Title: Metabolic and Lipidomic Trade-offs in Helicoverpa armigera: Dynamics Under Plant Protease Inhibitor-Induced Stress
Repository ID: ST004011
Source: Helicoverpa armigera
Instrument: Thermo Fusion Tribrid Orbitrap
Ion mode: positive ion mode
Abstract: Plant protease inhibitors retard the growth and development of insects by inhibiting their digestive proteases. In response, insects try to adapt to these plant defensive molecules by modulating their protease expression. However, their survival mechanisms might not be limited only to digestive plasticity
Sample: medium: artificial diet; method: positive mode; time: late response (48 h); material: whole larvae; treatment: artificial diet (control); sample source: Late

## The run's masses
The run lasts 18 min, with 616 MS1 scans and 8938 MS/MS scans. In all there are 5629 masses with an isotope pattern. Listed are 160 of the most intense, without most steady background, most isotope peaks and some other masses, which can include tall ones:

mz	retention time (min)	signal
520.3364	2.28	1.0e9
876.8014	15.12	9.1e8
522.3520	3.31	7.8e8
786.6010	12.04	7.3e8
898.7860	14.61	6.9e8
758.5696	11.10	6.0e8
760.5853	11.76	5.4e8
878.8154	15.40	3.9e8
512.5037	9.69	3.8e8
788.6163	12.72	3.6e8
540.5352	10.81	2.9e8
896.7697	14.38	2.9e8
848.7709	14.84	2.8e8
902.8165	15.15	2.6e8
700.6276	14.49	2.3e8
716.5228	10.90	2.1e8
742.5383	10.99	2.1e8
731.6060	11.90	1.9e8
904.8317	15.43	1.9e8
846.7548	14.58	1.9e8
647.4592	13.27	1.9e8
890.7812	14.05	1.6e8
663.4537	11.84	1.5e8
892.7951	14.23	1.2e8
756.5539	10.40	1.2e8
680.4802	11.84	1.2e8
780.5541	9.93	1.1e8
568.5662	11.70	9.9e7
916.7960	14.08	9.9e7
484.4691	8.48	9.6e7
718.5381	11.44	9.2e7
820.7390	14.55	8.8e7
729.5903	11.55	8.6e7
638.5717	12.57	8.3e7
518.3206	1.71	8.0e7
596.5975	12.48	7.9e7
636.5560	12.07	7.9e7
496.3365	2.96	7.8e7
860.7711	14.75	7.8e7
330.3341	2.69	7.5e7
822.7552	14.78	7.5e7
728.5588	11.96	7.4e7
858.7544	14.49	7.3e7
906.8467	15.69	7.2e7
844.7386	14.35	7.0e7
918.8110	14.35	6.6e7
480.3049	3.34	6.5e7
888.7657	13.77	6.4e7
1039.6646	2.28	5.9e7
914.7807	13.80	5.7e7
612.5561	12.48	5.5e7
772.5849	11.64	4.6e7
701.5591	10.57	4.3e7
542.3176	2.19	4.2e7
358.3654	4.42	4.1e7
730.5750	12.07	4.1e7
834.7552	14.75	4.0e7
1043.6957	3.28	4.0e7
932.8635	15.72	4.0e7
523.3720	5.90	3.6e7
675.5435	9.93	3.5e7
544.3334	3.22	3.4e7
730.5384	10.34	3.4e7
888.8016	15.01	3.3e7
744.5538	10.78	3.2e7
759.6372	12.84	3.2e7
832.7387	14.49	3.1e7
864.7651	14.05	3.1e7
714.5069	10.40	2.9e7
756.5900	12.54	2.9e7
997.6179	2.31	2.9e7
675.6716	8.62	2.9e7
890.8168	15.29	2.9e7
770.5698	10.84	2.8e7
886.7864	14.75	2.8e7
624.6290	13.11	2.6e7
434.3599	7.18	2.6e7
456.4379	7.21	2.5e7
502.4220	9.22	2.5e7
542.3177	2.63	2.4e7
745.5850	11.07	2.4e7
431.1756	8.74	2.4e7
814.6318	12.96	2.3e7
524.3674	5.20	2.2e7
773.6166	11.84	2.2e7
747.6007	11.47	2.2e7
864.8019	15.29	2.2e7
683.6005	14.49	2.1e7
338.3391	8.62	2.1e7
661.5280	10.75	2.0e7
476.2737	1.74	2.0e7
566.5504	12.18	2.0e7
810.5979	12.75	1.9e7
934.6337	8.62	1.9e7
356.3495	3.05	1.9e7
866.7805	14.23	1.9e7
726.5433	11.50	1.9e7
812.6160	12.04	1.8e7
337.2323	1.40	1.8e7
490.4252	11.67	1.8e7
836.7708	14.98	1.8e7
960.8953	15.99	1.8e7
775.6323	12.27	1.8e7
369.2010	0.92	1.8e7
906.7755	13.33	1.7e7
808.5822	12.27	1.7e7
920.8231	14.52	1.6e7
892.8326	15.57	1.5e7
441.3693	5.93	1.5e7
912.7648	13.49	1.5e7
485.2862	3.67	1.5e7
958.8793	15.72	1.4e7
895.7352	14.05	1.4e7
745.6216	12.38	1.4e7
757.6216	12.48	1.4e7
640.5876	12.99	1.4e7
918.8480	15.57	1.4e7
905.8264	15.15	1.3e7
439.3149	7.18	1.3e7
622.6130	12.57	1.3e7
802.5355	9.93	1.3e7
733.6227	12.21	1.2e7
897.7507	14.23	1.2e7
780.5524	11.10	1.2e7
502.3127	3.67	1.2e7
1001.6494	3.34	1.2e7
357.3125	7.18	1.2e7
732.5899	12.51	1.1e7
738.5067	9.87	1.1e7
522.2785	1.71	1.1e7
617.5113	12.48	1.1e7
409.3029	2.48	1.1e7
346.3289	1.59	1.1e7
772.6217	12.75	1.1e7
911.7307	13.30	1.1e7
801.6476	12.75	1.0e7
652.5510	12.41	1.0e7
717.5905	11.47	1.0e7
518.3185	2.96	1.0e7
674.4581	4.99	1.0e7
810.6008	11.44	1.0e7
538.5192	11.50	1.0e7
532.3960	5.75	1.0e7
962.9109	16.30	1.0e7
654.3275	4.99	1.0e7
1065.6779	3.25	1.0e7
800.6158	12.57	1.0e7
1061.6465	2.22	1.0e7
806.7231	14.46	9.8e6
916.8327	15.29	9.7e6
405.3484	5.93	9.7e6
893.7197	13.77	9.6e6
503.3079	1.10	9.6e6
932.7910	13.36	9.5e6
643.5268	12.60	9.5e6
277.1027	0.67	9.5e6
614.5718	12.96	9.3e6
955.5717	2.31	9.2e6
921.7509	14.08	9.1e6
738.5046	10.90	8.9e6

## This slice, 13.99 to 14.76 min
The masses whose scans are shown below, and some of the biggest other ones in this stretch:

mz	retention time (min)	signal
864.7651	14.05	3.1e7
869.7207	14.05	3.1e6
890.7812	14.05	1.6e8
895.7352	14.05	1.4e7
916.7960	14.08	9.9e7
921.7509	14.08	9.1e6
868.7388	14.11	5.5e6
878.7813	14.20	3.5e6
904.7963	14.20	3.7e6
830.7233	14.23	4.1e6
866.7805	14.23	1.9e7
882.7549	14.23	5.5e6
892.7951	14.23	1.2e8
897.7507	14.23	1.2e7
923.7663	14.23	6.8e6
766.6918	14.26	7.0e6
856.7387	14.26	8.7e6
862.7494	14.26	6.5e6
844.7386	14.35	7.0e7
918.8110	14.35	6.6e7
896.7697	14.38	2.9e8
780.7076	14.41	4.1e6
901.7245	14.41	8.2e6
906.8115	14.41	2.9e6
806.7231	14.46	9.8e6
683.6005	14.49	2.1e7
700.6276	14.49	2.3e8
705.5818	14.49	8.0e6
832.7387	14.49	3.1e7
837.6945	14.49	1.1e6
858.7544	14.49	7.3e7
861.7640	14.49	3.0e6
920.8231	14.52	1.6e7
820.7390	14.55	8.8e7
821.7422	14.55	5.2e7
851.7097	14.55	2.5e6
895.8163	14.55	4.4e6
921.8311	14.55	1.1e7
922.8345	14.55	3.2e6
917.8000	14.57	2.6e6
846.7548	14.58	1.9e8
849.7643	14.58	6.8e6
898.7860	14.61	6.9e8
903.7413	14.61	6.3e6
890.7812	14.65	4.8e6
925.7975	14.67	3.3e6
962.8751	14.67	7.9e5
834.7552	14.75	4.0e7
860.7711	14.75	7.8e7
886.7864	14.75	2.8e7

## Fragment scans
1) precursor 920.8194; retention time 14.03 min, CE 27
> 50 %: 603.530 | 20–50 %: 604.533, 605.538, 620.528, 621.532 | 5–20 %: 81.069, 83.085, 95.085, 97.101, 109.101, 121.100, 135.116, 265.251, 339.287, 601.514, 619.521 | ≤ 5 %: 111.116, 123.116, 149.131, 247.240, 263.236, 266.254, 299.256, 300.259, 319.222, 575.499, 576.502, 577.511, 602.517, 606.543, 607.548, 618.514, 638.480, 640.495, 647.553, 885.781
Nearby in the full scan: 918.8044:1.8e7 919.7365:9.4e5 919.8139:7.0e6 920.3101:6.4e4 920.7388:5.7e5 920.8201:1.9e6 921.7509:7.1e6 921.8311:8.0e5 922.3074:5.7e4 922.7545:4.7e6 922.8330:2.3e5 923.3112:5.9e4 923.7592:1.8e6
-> Best ion formula, uncertain: C57H108NO7+. The selected precursor is its M+2 isotope peak. Confidence 0.67.

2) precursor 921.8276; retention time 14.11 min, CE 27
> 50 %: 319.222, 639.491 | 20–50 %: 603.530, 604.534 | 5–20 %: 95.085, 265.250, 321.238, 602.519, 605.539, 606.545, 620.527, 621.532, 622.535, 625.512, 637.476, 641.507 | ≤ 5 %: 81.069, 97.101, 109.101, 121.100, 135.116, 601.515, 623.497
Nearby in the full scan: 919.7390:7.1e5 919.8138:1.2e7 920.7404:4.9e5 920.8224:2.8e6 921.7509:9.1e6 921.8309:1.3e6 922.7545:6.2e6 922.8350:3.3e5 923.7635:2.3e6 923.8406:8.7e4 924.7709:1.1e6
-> The ion is C56H109N2O7+. This ion alone may not settle the call. Confidence 0.93.
Peaks:
  81.069 = C6H9+
  95.085 = C7H11+
  109.101 = C8H13+
  265.250 = C18H33O+
  319.222 = C15H31N2O5+
  321.238 = C15H33N2O5+
  601.515 = C34H69N2O6+
  606.545 = C38H72NO4+
  621.532 = C34H73N2O7+
  622.535 = C38H72NO5+
  623.497 = C36H67N2O6+
  625.512 = C36H69N2O6+
  639.491 = C36H67N2O7+
  641.507 = C36H69N2O7+

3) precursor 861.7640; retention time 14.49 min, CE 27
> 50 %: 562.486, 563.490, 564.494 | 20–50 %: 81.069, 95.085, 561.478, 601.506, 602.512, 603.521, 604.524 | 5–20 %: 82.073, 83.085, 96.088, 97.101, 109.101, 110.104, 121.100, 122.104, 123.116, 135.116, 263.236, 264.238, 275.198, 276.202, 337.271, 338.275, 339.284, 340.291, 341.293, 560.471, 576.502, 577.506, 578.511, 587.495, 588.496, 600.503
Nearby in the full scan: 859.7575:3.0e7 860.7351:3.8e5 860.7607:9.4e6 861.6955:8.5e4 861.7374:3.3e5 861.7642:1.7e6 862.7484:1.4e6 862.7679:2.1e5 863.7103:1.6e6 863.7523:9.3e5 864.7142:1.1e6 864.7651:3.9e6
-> The ion is C53H101N2O6+. This ion alone may not settle the call. Confidence 0.95.
Peaks:
  81.069 = C6H9+
  83.085 = C6H11+
  95.085 = C7H11+
  97.101 = C7H13+
  109.101 = C8H13+
  121.100 = C9H13+
  123.116 = C9H15+
  135.116 = C10H15+
  263.236 = C18H31O+
  275.198 = C18H27O2+
  337.271 = C21H37O3+
  341.293 = C23H37N2+
  561.478 = C31H65N2O6+
  564.494 = C35H66NO4+
  578.511 = C36H68NO4+
  588.496 = C37H66NO4+
  601.506 = C34H69N2O6+
  602.512 = C38H68NO4+
  604.524 = C38H70NO4+

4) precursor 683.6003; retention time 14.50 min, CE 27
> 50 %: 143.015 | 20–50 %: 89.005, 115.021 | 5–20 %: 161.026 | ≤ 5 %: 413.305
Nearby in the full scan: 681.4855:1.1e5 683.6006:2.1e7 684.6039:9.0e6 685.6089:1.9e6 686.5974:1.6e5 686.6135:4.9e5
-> Likely formula C42H82O4S ([M+H]+, ion C42H83O4S+). Confidence 0.76.
Peaks:
  89.005 = C3H5OS+
  115.021 = C5H7OS+
  143.015 = C6H7O2S+
  161.026 = C6H9O3S+
Candidates for C42H82O4S [M+H]+, with the chance of each:
  octadecyl 3-(3-octadecoxy-3-oxopropyl)sulfanylpropanoate, CCCCCCCCCCCCCCCCCCOC(=O)CCSCCC(=O)OCCCCCCCCCCCCCCCCCC: 0.45
  CC(C)CCCCCCCCCCCCCCCOC(=O)CCSCCC(=O)OCCCCCCCCCCCCCCCC(C)C: 0.04
  not listed: 0.51

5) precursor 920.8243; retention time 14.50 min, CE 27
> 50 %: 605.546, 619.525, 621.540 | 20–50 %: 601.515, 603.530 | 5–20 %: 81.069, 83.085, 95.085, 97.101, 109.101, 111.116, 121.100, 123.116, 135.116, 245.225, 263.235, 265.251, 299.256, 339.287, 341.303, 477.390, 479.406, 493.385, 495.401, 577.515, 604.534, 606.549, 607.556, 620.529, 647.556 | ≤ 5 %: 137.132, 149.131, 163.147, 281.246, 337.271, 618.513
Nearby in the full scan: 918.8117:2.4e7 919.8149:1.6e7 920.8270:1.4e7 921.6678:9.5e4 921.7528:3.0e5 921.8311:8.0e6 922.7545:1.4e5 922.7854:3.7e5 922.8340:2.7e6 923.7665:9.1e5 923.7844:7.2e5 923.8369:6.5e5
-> Best ion formula, uncertain: C57H110NO7+.
Peaks:
  81.069 = C6H9+
  83.085 = C6H11+
  95.085 = C7H11+
  97.101 = C7H13+
  109.101 = C8H13+
  111.116 = C8H15+
  121.100 = C9H13+
  123.116 = C9H15+
  135.116 = C10H15+
  137.132 = C10H17+
  149.131 = C11H17+
  245.225 = C18H29+
  263.235 = C18H31O+
  265.251 = C18H33O+
  299.256 = C18H35O3+
  339.287 = C21H39O3+
  341.303 = C21H41O3+
  477.390 = C30H53O4+
  479.406 = C30H55O4+
  493.385 = C30H53O5+
  495.401 = C30H55O5+
  577.515 = C37H69O4+
  603.530 = C39H71O4+
  605.546 = C39H73O4+
  619.525 = C39H71O5+
  621.540 = C39H73O5+
  647.556 = C41H75O5+

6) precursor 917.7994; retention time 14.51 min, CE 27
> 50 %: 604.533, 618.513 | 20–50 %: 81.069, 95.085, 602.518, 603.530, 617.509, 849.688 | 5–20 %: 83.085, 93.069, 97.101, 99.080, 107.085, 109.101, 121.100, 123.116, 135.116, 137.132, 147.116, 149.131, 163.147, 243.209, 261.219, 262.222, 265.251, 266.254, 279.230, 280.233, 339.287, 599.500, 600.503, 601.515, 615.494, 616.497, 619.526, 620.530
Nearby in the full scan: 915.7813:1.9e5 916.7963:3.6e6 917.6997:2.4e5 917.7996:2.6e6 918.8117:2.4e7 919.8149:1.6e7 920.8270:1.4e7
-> Best ion formula, uncertain: C57H106NO7+.

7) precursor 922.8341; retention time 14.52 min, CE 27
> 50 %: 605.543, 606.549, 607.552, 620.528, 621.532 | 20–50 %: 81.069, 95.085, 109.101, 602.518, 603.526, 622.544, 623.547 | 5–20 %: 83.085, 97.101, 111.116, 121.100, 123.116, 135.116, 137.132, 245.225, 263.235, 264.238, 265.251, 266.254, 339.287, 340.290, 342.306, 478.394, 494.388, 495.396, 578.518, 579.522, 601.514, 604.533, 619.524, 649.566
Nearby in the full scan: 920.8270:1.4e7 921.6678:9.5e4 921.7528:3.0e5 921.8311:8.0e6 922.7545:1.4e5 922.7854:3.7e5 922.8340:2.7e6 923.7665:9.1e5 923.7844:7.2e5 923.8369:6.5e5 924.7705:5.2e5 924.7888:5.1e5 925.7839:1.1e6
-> The ion is C57H110NO7+. Confidence 0.97. Class: Glycerolipids. The selected precursor is its M+2 isotope peak.

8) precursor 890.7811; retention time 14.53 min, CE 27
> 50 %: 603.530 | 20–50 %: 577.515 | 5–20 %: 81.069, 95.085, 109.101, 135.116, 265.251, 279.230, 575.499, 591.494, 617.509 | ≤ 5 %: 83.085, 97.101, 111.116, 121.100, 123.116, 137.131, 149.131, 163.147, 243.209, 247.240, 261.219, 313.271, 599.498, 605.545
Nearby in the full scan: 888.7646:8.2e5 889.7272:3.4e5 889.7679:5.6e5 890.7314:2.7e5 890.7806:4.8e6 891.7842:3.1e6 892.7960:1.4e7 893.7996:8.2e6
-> Likely formula C55H100O7 ([M+NH4]+, ion C55H104NO7+). Confidence 0.95. Class: Glycerolipids.
Peaks:
  81.069 = C6H9+
  95.085 = C7H11+
  97.101 = C7H13+
  109.101 = C8H13+
  121.100 = C9H13+
  135.116 = C10H15+
  261.219 = C18H29O+
  265.251 = C18H33O+
  279.230 = C18H31O2+
  575.499 = C37H67O4+
  577.515 = C37H69O4+
  591.494 = C37H67O5+
  603.530 = C39H71O4+
  605.545 = C39H73O4+
  617.509 = C39H69O5+

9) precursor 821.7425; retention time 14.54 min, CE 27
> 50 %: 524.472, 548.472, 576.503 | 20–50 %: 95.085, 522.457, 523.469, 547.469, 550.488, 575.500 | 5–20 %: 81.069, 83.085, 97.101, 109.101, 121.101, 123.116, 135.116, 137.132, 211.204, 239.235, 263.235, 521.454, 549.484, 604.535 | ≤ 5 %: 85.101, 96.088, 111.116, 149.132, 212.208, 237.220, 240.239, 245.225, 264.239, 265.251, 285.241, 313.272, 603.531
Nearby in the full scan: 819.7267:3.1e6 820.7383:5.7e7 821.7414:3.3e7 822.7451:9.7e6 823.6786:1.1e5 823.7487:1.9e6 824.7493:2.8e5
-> Best ion formula, uncertain: C51H98NO6+.

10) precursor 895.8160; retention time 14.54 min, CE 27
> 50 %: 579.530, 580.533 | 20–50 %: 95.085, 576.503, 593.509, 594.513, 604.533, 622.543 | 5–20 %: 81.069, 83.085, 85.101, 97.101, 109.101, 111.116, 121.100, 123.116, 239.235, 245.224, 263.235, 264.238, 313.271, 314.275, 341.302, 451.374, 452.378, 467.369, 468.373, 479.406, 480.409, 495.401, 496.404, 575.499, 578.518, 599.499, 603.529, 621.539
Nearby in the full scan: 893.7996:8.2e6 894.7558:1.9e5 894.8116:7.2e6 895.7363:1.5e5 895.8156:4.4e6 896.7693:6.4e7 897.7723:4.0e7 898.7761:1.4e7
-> The ion is C55H108NO7+. The selected precursor is its M+1 isotope peak.

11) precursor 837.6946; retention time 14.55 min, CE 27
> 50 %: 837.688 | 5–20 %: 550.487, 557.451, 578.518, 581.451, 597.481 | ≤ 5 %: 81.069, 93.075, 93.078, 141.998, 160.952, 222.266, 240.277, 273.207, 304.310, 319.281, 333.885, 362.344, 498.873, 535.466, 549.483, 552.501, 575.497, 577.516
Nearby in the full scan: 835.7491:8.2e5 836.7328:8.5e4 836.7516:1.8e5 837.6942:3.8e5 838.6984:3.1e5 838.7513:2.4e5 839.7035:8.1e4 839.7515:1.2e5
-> Best ion formula, uncertain: C52H94NaO6+.
Peaks:
  81.069 = C6H9+
  273.207 = C15H29O4+
  319.281 = C18H39O4+
  581.451 = C36H62NaO4+
  837.688 = C52H94NaO6+ (precursor)

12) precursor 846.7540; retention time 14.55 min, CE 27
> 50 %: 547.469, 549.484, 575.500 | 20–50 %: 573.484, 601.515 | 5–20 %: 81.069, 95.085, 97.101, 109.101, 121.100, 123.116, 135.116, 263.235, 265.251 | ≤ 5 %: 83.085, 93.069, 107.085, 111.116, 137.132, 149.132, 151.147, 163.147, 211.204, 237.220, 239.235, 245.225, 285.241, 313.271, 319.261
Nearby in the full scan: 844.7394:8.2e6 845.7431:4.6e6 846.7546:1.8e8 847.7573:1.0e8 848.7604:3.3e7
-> triacylglycerol; TG 50:3; C53H96O6; [M+NH4]+.
Peaks:
  81.069 = C6H9+
  83.085 = C6H11+
  95.085 = C7H11+
  97.101 = C7H13+
  109.101 = C8H13+
  121.100 = C9H13+
  123.116 = C9H15+
  135.116 = C10H15+
  211.204 = C14H27O+
  237.220 = C16H29O+
  263.235 = C18H31O+
  265.251 = C18H33O+
  547.469 = C35H63O4+
  549.484 = C35H65O4+
  573.484 = C37H65O4+
  575.500 = C37H67O4+
  601.515 = C39H69O4+

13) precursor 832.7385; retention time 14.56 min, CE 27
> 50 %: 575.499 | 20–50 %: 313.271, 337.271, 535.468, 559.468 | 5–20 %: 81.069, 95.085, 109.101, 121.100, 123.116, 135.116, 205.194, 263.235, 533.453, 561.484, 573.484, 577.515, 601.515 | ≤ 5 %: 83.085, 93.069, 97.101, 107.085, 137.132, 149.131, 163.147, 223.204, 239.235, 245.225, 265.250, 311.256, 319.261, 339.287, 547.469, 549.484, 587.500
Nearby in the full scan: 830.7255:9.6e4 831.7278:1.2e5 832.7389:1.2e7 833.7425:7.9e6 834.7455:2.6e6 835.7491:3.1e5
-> [M+NH4]+ of TG 49:3, C52H94O6 (rule-based lipid annotation).
Peaks:
  81.069 = C6H9+
  83.085 = C6H11+
  95.085 = C7H11+
  97.101 = C7H13+
  109.101 = C8H13+
  121.100 = C9H13+
  123.116 = C9H15+
  135.116 = C10H15+
  205.194 = C15H25+
  239.235 = C16H31O+
  263.235 = C18H31O+
  313.271 = C19H37O3+
  337.271 = C21H37O3+
  533.453 = C34H61O4+
  535.468 = C34H63O4+
  559.468 = C36H63O4+
  561.484 = C36H65O4+
  573.484 = C37H65O4+
  575.499 = C37H67O4+
  577.515 = C37H69O4+
  601.515 = C39H69O4+

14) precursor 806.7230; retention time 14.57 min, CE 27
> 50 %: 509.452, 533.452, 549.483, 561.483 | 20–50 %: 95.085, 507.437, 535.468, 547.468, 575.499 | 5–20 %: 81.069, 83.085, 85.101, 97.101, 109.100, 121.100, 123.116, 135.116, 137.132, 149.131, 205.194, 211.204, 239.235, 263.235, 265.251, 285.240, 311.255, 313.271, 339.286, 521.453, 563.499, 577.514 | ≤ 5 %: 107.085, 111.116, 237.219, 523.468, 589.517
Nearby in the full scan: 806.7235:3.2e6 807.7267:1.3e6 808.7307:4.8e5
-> triacylglycerol; TG 47:2; C50H92O6; [M+NH4]+.
Peaks:
  81.069 = C6H9+
  83.085 = C6H11+
  85.101 = C6H13+
  95.085 = C7H11+
  97.101 = C7H13+
  107.085 = C8H11+
  109.100 = C8H13+
  111.116 = C8H15+
  121.100 = C9H13+
  123.116 = C9H15+
  135.116 = C10H15+
  137.132 = C10H17+
  149.131 = C11H17+
  205.194 = C15H25+
  211.204 = C14H27O+
  237.219 = C16H29O+
  239.235 = C16H31O+
  263.235 = C18H31O+
  265.251 = C18H33O+
  285.240 = C17H33O3+
  311.255 = C19H35O3+
  313.271 = C19H37O3+
  339.286 = C21H39O3+
  507.437 = C32H59O4+
  509.452 = C32H61O4+
  521.453 = C33H61O4+
  523.468 = C33H63O4+
  533.452 = C34H61O4+
  535.468 = C34H63O4+
  547.468 = C35H63O4+
  549.483 = C35H65O4+
  561.483 = C36H65O4+
  563.499 = C36H67O4+
  575.499 = C37H67O4+
  577.514 = C37H69O4+

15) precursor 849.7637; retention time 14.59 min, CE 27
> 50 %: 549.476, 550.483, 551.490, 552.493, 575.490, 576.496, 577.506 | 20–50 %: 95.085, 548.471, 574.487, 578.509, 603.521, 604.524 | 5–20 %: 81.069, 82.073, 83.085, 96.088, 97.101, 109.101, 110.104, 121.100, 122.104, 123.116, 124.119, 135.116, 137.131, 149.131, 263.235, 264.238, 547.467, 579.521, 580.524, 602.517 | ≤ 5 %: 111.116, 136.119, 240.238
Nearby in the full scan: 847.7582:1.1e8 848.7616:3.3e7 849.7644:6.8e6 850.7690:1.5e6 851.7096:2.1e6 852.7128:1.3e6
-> The ion is C52H101N2O6+. This ion alone may not settle the call. Confidence 0.98.
Peaks:
  81.069 = C6H9+
  83.085 = C6H11+
  95.085 = C7H11+
  97.101 = C7H13+
  109.101 = C8H13+
  111.116 = C8H15+
  121.100 = C9H13+
  123.116 = C9H15+
  135.116 = C10H15+
  137.131 = C10H17+
  149.131 = C11H17+
  263.235 = C18H31O+
  549.476 = C30H65N2O6+
  550.483 = C34H64NO4+
  552.493 = C34H66NO4+
  576.496 = C36H66NO4+
  578.509 = C36H68NO4+
  580.524 = C36H70NO4+
  604.524 = C38H70NO4+

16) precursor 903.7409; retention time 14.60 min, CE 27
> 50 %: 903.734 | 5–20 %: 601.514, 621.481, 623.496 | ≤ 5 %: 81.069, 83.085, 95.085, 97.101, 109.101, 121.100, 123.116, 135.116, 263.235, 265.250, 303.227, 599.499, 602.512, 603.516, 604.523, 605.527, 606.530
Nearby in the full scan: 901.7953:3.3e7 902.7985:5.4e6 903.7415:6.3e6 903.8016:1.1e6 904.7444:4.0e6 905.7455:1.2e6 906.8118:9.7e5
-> Likely formula C57H100O6 ([M+Na]+, ion C57H100NaO6+). Confidence 0.93. Class: Glycerolipids.
Peaks:
  81.069 = C6H9+
  95.085 = C7H11+
  109.101 = C8H13+
  263.235 = C18H31O+
  903.734 = C57H100NaO6+ (precursor)

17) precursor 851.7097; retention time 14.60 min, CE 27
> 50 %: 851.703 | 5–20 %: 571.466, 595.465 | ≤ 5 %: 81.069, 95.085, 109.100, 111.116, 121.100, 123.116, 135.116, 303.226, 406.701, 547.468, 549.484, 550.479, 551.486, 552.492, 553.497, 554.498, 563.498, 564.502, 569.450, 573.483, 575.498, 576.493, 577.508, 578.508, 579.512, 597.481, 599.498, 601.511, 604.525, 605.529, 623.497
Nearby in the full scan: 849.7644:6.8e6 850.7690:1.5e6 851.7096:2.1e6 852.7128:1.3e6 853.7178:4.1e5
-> Appears at about the same time as scan 12, and together they fit one molecule, C53H96O6, as [M+NH4]+ there and [M+Na]+ here. So this ion is probably C53H96NaO6+.
Peaks:
  81.069 = C6H9+
  95.085 = C7H11+
  109.100 = C8H13+
  111.116 = C8H15+
  121.100 = C9H13+
  123.116 = C9H15+
  135.116 = C10H15+
  303.226 = C18H32NaO2+
  553.497 = C38H65O2+
  577.508 = C35H70NaO4+
  595.465 = C37H64NaO4+
  623.497 = C39H68NaO4+
  851.703 = C53H96NaO6+ (precursor)

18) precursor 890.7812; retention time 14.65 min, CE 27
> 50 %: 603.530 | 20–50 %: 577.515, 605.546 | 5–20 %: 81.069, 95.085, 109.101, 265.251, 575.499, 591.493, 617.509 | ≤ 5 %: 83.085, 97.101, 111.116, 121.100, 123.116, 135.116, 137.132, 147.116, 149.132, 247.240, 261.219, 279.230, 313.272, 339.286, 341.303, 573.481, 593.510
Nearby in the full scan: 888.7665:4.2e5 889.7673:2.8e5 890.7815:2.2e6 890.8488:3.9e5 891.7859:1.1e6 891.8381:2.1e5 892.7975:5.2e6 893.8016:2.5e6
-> Likely formula C55H100O7 ([M+NH4]+, ion C55H104NO7+). Confidence 0.95. Class: Glycerolipids.
Peaks:
  81.069 = C6H9+
  83.085 = C6H11+
  95.085 = C7H11+
  97.101 = C7H13+
  109.101 = C8H13+
  121.100 = C9H13+
  123.116 = C9H15+
  135.116 = C10H15+
  265.251 = C18H33O+
  279.230 = C18H31O2+
  575.499 = C37H67O4+
  577.515 = C37H69O4+
  591.493 = C37H67O5+
  603.530 = C39H71O4+
  605.546 = C39H73O4+
  617.509 = C39H69O5+

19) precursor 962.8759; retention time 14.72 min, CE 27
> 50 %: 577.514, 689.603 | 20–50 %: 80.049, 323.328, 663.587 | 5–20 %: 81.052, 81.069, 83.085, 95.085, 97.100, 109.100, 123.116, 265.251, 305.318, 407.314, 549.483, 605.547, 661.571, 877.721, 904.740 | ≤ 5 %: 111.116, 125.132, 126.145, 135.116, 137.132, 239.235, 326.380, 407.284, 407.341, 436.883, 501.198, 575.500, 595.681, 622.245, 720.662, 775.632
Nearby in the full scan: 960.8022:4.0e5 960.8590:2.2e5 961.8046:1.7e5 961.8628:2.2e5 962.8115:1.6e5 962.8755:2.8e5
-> Level 4: C60H116NO7+.
Peaks:
  81.069 = C6H9+
  83.085 = C6H11+
  95.085 = C7H11+
  97.100 = C7H13+
  109.100 = C8H13+
  123.116 = C9H15+
  125.132 = C9H17+
  137.132 = C10H17+
  265.251 = C18H33O+
  305.318 = C22H41+
  323.328 = C22H43O+
  407.314 = C25H43O4+
  549.483 = C35H65O4+
  577.514 = C37H69O4+
  605.547 = C39H73O4+
  661.571 = C42H77O5+
  663.587 = C42H79O5+
  689.603 = C44H81O5+

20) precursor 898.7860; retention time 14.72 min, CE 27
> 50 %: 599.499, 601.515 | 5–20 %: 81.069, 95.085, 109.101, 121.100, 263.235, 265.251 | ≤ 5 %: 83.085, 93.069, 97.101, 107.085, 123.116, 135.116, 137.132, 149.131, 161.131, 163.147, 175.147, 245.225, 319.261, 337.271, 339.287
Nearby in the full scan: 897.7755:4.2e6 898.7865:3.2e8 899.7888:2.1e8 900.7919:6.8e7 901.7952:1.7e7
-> Comes out with scan 16, and together they fit one molecule, C57H100O6, as [M+Na]+ there and [M+NH4]+ here. Level 3: TG 54:5 | C57H100O6 | [M+NH4]+. Only the total of carbons and double bonds is known.
Peaks:
  81.069 = C6H9+
  95.085 = C7H11+
  109.101 = C8H13+
  121.100 = C9H13+
  123.116 = C9H15+
  135.116 = C10H15+
  263.235 = C18H31O+
  265.251 = C18H33O+
  599.499 = C39H67O4+
  601.515 = C39H69O4+

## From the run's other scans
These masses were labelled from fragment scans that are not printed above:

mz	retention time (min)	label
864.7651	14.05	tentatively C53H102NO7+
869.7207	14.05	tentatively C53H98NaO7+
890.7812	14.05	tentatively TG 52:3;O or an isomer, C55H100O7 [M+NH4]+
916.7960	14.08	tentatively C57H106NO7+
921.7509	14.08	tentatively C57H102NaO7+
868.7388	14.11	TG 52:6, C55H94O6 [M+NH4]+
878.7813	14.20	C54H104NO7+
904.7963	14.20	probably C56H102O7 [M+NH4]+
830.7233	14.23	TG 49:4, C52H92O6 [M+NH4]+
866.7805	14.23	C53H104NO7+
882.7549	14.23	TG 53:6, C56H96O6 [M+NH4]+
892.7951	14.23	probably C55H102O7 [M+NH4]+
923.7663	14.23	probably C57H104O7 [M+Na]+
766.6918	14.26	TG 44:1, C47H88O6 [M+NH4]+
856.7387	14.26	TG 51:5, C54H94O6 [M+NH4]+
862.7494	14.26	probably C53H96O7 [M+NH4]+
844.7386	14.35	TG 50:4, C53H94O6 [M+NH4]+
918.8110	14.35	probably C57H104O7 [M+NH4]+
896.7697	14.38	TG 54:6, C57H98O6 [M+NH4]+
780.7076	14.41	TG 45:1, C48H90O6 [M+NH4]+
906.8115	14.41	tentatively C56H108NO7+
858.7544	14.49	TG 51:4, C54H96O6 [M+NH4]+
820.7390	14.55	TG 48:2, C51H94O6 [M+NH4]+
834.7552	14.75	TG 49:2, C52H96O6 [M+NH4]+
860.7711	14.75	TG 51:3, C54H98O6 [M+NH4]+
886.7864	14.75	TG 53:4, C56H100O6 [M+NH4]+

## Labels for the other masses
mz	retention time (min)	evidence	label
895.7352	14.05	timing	probably [M+Na]+ of the molecule that gives 890.7812 (tentatively TG 52:3;O or an isomer)
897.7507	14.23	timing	probably [M+Na]+ of the molecule that gives 892.7951 (C55H102O7)
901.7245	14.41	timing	probably [M+Na]+ of the molecule that gives 896.7697 (TG 54:6)
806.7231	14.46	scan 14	TG 47:2, C50H92O6 [M+NH4]+
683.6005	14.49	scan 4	probably C42H82O4S [M+H]+
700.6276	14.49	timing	probably [M+NH4]+ of the molecule that gives 683.6005 (C42H82O4S)
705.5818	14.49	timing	probably [M+Na]+ of the molecule that gives 683.6005 (C42H82O4S)
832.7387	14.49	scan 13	TG 49:3, C52H94O6 [M+NH4]+
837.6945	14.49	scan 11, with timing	probably [M+Na]+ of the molecule that gives 832.7387 (TG 49:3)
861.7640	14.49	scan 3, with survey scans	probably an isotope peak of 858.7544, and not the ion that its scan alone suggests
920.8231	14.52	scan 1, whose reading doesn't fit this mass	unassigned
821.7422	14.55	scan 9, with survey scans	probably an isotope peak of 820.7390
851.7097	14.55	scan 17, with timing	probably [M+Na]+ of the molecule that gives 846.7548 (TG 50:3)
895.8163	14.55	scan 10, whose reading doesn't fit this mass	unassigned
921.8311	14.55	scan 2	probably C56H109N2O7+
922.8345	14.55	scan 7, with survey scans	probably an isotope peak of 920.8231
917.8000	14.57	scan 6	perhaps an isotope peak of C57H106NO7+
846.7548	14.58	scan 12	TG 50:3, C53H96O6 [M+NH4]+
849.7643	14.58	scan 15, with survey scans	probably an isotope peak of 846.7548, and not the ion that its scan alone suggests
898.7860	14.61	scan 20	TG 54:5, C57H100O6 [M+NH4]+
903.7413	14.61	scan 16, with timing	probably [M+Na]+ of the molecule that gives 898.7860 (TG 54:5)
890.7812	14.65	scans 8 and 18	probably C55H100O7 [M+NH4]+
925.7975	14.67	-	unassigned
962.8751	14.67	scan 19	C60H116NO7+

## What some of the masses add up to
- At 14.05 min, 2 masses probably come from one molecule, tentatively TG 52:3;O or an isomer (C55H100O7): 890.7812 [M+NH4]+ and 895.7352 [M+Na]+.
- At 14.23 min, 2 masses probably come from one molecule, C55H102O7: 892.7951 [M+NH4]+ and 897.7507 [M+Na]+.
- At 14.38 min, 2 masses probably come from one molecule, TG 54:6 (C57H98O6): 896.7697 [M+NH4]+ and 901.7245 [M+Na]+.
- At 14.49 min, 2 masses probably come from one molecule, TG 49:3 (C52H94O6): 832.7387 [M+NH4]+ and 837.6945 [M+Na]+.
- At 14.49 min, 3 masses probably come from one molecule, C42H82O4S: 683.6005 [M+H]+, 705.5818 [M+Na]+ and 700.6276 [M+NH4]+.
- At 14.58 min, 2 masses probably come from one molecule, TG 50:3 (C53H96O6): 846.7548 [M+NH4]+ and 851.7097 [M+Na]+.
- At 14.61 min, 2 masses probably come from one molecule, TG 54:5 (C57H100O6): 898.7860 [M+NH4]+ and 903.7413 [M+Na]+.